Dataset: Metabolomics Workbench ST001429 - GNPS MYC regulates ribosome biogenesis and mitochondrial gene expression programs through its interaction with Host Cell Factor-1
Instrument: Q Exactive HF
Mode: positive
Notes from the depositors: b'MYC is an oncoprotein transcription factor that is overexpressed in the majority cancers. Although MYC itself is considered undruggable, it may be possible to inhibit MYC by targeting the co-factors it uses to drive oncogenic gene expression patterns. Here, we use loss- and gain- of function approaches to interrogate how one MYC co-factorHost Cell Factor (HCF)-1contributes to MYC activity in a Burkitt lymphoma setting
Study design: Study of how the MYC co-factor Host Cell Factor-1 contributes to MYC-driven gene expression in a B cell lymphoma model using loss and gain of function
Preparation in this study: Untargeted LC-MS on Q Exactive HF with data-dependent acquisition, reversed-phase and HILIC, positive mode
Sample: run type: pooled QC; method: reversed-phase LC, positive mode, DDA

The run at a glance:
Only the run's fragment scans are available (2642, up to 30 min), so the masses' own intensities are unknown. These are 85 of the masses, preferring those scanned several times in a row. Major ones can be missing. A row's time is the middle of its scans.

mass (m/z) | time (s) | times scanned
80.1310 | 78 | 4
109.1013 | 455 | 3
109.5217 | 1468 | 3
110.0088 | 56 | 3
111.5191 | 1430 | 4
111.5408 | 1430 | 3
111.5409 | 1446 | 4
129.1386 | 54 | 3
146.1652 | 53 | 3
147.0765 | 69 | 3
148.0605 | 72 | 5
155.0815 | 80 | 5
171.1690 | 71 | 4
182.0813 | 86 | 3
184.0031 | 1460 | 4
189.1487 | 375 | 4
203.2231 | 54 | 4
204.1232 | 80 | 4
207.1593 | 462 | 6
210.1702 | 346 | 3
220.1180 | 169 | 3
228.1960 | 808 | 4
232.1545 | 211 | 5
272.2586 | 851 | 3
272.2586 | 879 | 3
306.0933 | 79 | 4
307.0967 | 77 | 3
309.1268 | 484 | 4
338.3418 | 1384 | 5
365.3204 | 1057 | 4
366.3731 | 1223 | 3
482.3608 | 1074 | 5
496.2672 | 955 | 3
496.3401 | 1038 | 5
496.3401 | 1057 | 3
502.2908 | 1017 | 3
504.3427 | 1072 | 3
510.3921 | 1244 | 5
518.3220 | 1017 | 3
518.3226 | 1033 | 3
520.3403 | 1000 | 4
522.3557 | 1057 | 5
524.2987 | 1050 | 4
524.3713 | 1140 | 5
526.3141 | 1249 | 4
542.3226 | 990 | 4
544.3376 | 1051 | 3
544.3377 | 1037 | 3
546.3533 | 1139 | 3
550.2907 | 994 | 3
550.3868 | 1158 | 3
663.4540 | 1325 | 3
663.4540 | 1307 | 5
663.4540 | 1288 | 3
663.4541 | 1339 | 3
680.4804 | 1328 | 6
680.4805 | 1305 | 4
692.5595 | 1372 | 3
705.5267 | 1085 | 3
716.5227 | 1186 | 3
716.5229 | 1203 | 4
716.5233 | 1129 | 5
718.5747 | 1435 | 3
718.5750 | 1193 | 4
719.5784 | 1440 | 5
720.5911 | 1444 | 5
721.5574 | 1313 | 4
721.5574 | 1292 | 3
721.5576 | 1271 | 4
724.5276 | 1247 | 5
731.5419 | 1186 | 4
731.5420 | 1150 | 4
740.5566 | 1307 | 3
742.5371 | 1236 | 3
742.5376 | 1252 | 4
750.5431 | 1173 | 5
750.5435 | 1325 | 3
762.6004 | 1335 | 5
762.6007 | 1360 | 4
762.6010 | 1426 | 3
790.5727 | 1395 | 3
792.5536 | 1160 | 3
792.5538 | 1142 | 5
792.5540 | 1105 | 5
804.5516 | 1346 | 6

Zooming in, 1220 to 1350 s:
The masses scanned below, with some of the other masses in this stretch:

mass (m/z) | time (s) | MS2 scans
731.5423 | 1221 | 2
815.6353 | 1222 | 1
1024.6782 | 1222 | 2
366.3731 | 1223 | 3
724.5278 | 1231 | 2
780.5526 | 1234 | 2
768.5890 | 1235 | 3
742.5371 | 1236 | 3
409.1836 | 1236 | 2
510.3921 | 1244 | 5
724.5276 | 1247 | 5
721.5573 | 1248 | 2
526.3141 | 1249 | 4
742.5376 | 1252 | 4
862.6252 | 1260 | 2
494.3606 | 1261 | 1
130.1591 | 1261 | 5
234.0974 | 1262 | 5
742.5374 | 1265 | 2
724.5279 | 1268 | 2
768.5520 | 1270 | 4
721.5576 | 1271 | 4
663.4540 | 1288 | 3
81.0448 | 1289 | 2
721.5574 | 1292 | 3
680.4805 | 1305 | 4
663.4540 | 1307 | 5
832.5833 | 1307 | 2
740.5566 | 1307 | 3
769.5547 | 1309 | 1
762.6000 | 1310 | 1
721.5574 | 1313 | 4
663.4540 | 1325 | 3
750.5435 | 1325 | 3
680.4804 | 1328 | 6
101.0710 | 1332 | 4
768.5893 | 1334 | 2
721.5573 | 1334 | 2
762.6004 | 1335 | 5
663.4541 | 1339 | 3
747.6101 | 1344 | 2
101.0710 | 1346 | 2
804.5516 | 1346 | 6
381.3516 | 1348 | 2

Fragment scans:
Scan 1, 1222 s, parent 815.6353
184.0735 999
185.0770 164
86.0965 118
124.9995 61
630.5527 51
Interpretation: Likely the lipid PC 38:2 (C46H88NO8P, [M+H]+). What was isolated is the M+1 isotope of that ion. Estimated probability 0.82.

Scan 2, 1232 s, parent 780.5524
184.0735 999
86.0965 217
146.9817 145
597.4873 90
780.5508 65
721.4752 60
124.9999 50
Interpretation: Likely the lipid PC 36:5 (C44H78NO8P, [M+H]+). Estimated probability 0.82.
Assigned peaks: m/z 780.5508 C44H79NO8P+ precursor; m/z 184.0735 C5H15NO4P+; m/z 124.9999 C2H6O4P+; m/z 86.0965 C5H12N+

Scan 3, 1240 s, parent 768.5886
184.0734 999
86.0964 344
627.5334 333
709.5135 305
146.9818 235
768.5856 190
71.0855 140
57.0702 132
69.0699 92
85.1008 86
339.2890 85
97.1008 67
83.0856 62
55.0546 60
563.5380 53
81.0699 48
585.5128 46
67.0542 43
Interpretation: Tentative composition C44H83NO7P+. Estimated probability 0.85. Likely class: Glycerophospholipids.
Assigned peaks: m/z 768.5856 C44H83NO7P+ precursor; m/z 627.5334 C41H71O4+; m/z 339.2890 C21H39O3+; m/z 184.0734 C5H15NO4P+; m/z 97.1008 C7H13+; m/z 86.0964 C5H12N+; m/z 85.1008 C6H13+; m/z 83.0856 C6H11+; m/z 81.0699 C6H9+; m/z 71.0855 C5H11+; m/z 69.0699 C5H9+; m/z 67.0542 C5H7+; m/z 57.0702 C4H9+; m/z 55.0546 C4H7+

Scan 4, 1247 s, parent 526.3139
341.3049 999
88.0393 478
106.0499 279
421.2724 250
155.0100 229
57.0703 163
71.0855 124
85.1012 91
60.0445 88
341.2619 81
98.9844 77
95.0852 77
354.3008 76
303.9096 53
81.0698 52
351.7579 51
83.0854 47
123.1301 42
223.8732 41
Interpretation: Tentatively the lipid LPS 18:0 (C24H48NO9P, [M+H]+). Estimated probability 0.68.
Assigned peaks: m/z 421.2724 C21H42O6P+; m/z 354.3008 C21H40NO3+; m/z 341.3049 C21H41O3+; m/z 155.0100 C3H8O5P+; m/z 106.0499 C3H8NO3+; m/z 98.9844 H4O4P+; m/z 95.0852 C7H11+; m/z 88.0393 C3H6NO2+; m/z 85.1012 C6H13+; m/z 83.0854 C6H11+; m/z 81.0698 C6H9+; m/z 71.0855 C5H11+; m/z 60.0445 C2H6NO+; m/z 57.0703 C4H9+

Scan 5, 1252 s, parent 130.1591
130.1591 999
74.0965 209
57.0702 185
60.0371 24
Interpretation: Composition C8H20N+; not identified further. Estimated probability 1.00. Likely class: Organonitrogen compounds.
Assigned peaks: m/z 130.1591 C8H20N+ precursor; m/z 74.0965 C4H12N+; m/z 57.0702 C4H9+

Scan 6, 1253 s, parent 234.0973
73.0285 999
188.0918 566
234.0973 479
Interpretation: Composition C9H16NO6+; not identified further. Estimated probability 0.99. Likely class: Carboxylic acids and derivatives.
Assigned peaks: m/z 234.0973 C9H16NO6+ precursor; m/z 188.0918 C8H14NO4+; m/z 73.0285 C3H5O2+
Chance of each structure for C9H15NO6 [M+H]+: 2-[bis(2-formyloxyethyl)amino]ethyl formate, O=COCCN(CCOC=O)CCOC=O, p=42%; 3-[bis(2-formyloxyethyl)amino]propanoic acid, O=COCCN(CCOC=O)CCC(=O)O, p=5%; 3-[bis(2-carboxyethyl)amino]propanoic acid, O=C(O)CCN(CCC(=O)O)CCC(=O)O, p=4%; not listed, p=49%

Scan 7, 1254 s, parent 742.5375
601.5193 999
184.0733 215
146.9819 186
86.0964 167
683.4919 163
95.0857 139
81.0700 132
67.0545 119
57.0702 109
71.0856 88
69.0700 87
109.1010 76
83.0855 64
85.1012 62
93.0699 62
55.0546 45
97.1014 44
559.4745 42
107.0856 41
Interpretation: Tentative composition C41H77NO8P+. Estimated probability 0.82.
Assigned peaks: m/z 601.5193 C39H69O4+; m/z 184.0733 C5H15NO4P+; m/z 109.1010 C8H13+; m/z 107.0856 C8H11+; m/z 97.1014 C7H13+; m/z 95.0857 C7H11+; m/z 93.0699 C7H9+; m/z 86.0964 C5H12N+; m/z 85.1012 C6H13+; m/z 83.0855 C6H11+; m/z 81.0700 C6H9+; m/z 71.0856 C5H11+; m/z 69.0700 C5H9+; m/z 67.0545 C5H7+; m/z 57.0702 C4H9+; m/z 55.0546 C4H7+

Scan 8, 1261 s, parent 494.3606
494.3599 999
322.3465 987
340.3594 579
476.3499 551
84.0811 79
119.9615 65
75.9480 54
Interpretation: Likely the lipid LPE O-20:1 (C25H52NO6P, [M+H]+). Estimated probability 0.89.
Assigned peaks: m/z 494.3599 C25H53NO6P+ precursor; m/z 476.3499 C25H51NO5P+; m/z 322.3465 C22H44N+; m/z 84.0811 C5H10N+

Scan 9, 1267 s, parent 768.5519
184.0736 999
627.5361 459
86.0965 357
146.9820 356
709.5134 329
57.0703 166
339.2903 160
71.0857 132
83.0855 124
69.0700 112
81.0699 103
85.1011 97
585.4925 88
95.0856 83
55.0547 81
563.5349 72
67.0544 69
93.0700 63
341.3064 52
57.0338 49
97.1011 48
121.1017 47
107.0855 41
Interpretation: Tentative composition C43H79NO8P+. Estimated probability 0.76. Likely class: Glycerophospholipids. This scan alone may not settle the call.
Assigned peaks: m/z 627.5361 C41H71O4+; m/z 339.2903 C21H39O3+; m/z 184.0736 C5H15NO4P+; m/z 121.1017 C9H13+; m/z 107.0855 C8H11+; m/z 97.1011 C7H13+; m/z 95.0856 C7H11+; m/z 93.0700 C7H9+; m/z 86.0965 C5H12N+; m/z 85.1011 C6H13+; m/z 83.0855 C6H11+; m/z 81.0699 C6H9+; m/z 71.0857 C5H11+; m/z 69.0700 C5H9+; m/z 67.0544 C5H7+; m/z 57.0703 C4H9+; m/z 57.0338 C3H5O+; m/z 55.0547 C4H7+

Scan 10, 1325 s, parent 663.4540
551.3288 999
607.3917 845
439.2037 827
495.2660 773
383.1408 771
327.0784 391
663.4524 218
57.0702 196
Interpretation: [M+H]+ of C42H63O4P, probably Tris(2,4-di-tert-butylphenyl)phosphate, CC(C)(C)c1ccc(OP(=O)(Oc2ccc(C(C)(C)C)cc2C(C)(C)C)Oc2ccc(C(C)(C)C)cc2C(C)(C)C)c(C(C)(C)C)c1. Estimated probability 0.75.
Assigned peaks: m/z 663.4524 C42H64O4P+ precursor; m/z 607.3917 C38H56O4P+; m/z 551.3288 C34H48O4P+; m/z 495.2660 C30H40O4P+; m/z 439.2037 C26H32O4P+; m/z 383.1408 C22H24O4P+; m/z 327.0784 C18H16O4P+; m/z 57.0702 C4H9+ (*C(C)(C)C)
Chance of each structure for C42H63O4P [M+H]+: Tris(2,4-di-tert-butylphenyl)phosphate, CC(C)(C)c1ccc(OP(=O)(Oc2ccc(C(C)(C)C)cc2C(C)(C)C)Oc2ccc(C(C)(C)C)cc2C(C)(C)C)c(C(C)(C)C)c1, p=75%; tris(3,5-ditert-butylphenyl) phosphate, CC(C)(C)c1cc(OP(=O)(Oc2cc(C(C)(C)C)cc(C(C)(C)C)c2)Oc2cc(C(C)(C)C)cc(C(C)(C)C)c2)cc(C(C)(C)C)c1, p=4%; not listed, p=21%

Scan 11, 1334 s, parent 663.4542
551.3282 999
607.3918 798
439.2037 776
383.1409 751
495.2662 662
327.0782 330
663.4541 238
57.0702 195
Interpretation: Neutral losses: C4H8 to 607.3918. Candidate ion formulas, none certain: C42H64O4P+ 0.63. The first would be C42H63O4P as [M+H]+. If C42H64O4P+: assigned ions: 607.3918 C38H56O4P+, 551.3282 C34H48O4P+, 495.2662 C30H40O4P+, 439.2037 C26H32O4P+, 383.1409 C22H24O4P+, 327.0782 C18H16O4P+, 57.0702 C4H9+. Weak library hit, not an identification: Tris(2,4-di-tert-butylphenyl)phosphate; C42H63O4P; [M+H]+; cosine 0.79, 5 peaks.

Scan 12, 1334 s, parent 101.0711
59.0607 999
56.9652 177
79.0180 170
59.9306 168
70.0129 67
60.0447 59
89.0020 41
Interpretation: Ion C4H9N2O+, likely [M+H]+ of C4H8N2O; structure open. Estimated probability 0.73.
Assigned peaks: m/z 60.0447 C2H6NO+; m/z 59.0607 C2H7N2+

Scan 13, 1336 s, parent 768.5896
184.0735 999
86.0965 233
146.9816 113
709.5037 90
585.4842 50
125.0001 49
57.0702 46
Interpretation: Tentative composition C44H83NO7P+. Estimated probability 0.85.
Assigned peaks: m/z 184.0735 C5H15NO4P+; m/z 125.0001 C2H6O4P+; m/z 86.0965 C5H12N+; m/z 57.0702 C4H9+

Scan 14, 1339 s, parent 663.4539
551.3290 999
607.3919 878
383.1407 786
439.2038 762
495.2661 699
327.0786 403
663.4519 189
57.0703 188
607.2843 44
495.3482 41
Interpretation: Neutral losses: C4H8 to 607.3919. Candidate ion formulas, none certain: C42H64O4P+ 0.71. The first would be C42H63O4P as [M+H]+. If C42H64O4P+: peaks explained: 607.3919 C38H56O4P+, 551.3290 C34H48O4P+, 495.2661 C30H40O4P+, 439.2038 C26H32O4P+, 383.1407 C22H24O4P+, 327.0786 C18H16O4P+, 57.0703 C4H9+. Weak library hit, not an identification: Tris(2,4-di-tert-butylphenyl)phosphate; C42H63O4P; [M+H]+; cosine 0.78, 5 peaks.

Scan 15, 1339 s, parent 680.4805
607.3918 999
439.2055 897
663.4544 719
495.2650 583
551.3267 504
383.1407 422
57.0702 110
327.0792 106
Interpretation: This mass peaks at the same time as that of scan 10, and the two masses fit one molecule, C42H63O4P, as [M+H]+ there and [M+NH4]+ here. [M+NH4]+ of C42H63O4P, probably Tris(2,4-di-tert-butylphenyl)phosphate, CC(C)(C)c1ccc(OP(=O)(Oc2ccc(C(C)(C)C)cc2C(C)(C)C)Oc2ccc(C(C)(C)C)cc2C(C)(C)C)c(C(C)(C)C)c1. Estimated probability 0.84. Likely class: Organic phosphoric acids and derivatives.
Assigned peaks: m/z 663.4544 C42H64O4P+; m/z 607.3918 C38H56O4P+; m/z 495.2650 C30H40O4P+; m/z 383.1407 C22H24O4P+; m/z 327.0792 C18H16O4P+; m/z 57.0702 C4H9+ (*C(C)(C)C)
Chance of each structure for C42H63O4P [M+NH4]+: Tris(2,4-di-tert-butylphenyl)phosphate, CC(C)(C)c1ccc(OP(=O)(Oc2ccc(C(C)(C)C)cc2C(C)(C)C)Oc2ccc(C(C)(C)C)cc2C(C)(C)C)c(C(C)(C)C)c1, p=84%; not listed, p=16%

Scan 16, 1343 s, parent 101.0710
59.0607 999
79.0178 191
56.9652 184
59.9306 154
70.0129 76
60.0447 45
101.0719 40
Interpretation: Ion C4H9N2O+, likely [M+H]+ of C4H8N2O; structure open. Estimated probability 0.73.
Assigned peaks: m/z 101.0719 C4H9N2O+ precursor; m/z 60.0447 C2H6NO+; m/z 59.0607 C2H7N2+

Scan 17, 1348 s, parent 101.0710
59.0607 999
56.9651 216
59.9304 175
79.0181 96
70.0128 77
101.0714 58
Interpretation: Ion C4H9N2O+, likely [M+H]+ of C4H8N2O; structure open. Estimated probability 0.73.
Assigned peaks: m/z 101.0714 C4H9N2O+ precursor; m/z 59.0607 C2H7N2+

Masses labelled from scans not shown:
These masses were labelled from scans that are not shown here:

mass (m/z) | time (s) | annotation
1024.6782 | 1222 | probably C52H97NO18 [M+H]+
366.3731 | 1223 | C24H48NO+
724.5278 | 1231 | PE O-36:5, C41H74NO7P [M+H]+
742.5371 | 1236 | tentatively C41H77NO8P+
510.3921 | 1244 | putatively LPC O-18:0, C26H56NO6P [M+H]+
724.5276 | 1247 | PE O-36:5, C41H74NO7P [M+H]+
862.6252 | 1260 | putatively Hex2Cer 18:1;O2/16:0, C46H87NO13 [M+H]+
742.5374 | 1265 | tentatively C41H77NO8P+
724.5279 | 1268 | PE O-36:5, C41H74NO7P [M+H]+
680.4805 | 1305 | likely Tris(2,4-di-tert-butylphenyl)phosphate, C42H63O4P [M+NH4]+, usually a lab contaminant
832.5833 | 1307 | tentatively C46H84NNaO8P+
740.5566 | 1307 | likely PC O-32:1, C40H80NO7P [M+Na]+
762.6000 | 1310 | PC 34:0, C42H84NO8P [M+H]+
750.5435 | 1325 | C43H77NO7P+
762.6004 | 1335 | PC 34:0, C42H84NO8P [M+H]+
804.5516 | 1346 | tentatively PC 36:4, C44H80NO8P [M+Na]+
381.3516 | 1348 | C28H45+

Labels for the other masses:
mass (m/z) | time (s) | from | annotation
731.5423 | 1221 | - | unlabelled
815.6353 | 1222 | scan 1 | perhaps an isotope peak of C46H89NO8P+
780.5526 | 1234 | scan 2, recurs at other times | likely PC 36:5, C44H78NO8P [M+H]+ (perhaps background, or a peak's tail)
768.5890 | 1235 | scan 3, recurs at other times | tentatively C44H83NO7P+ (perhaps background, or a peak's tail)
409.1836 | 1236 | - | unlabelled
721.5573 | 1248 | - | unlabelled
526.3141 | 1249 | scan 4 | tentatively LPS 18:0, C24H48NO9P [M+H]+
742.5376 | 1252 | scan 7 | tentatively C41H77NO8P+
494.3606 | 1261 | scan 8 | likely LPE O-20:1, C25H52NO6P [M+H]+
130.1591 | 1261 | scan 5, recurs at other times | C8H20N+ (perhaps background, or a peak's tail)
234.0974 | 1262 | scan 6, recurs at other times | C9H16NO6+ (perhaps background, or a peak's tail)
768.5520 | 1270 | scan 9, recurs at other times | tentatively C43H79NO8P+ (perhaps background, or a peak's tail)
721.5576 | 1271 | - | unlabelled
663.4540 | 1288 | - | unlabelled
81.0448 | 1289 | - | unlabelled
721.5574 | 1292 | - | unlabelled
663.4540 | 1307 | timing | probably [M+H]+ of the molecule that gives 680.4805 (likely Tris(2,4-di-tert-butylphenyl)phosphate), usually a lab contaminant
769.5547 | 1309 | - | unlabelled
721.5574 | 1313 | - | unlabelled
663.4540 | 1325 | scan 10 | likely Tris(2,4-di-tert-butylphenyl)phosphate, C42H63O4P [M+H]+, usually a lab contaminant
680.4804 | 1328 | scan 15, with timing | probably [M+NH4]+ of the molecule that gives 663.4540 (likely Tris(2,4-di-tert-butylphenyl)phosphate), usually a lab contaminant
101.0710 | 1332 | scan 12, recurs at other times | probably C4H8N2O [M+H]+ (perhaps background, or a peak's tail)
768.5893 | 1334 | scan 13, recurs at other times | tentatively C44H83NO7P+ (perhaps background, or a peak's tail)
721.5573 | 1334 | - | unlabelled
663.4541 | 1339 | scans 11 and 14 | unlabelled
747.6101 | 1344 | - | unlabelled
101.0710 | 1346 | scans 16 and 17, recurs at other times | probably C4H8N2O [M+H]+ (perhaps background, or a peak's tail)

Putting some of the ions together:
- At 1305 s, 2 masses probably come from one molecule, likely Tris(2,4-di-tert-butylphenyl)phosphate (C42H63O4P), usually a lab contaminant: 680.4805 [M+NH4]+ and 663.4540 [M+H]+.
- At 1325 s, 2 masses probably come from one molecule, likely Tris(2,4-di-tert-butylphenyl)phosphate (C42H63O4P), usually a lab contaminant: 663.4540 [M+H]+ and 680.4804 [M+NH4]+.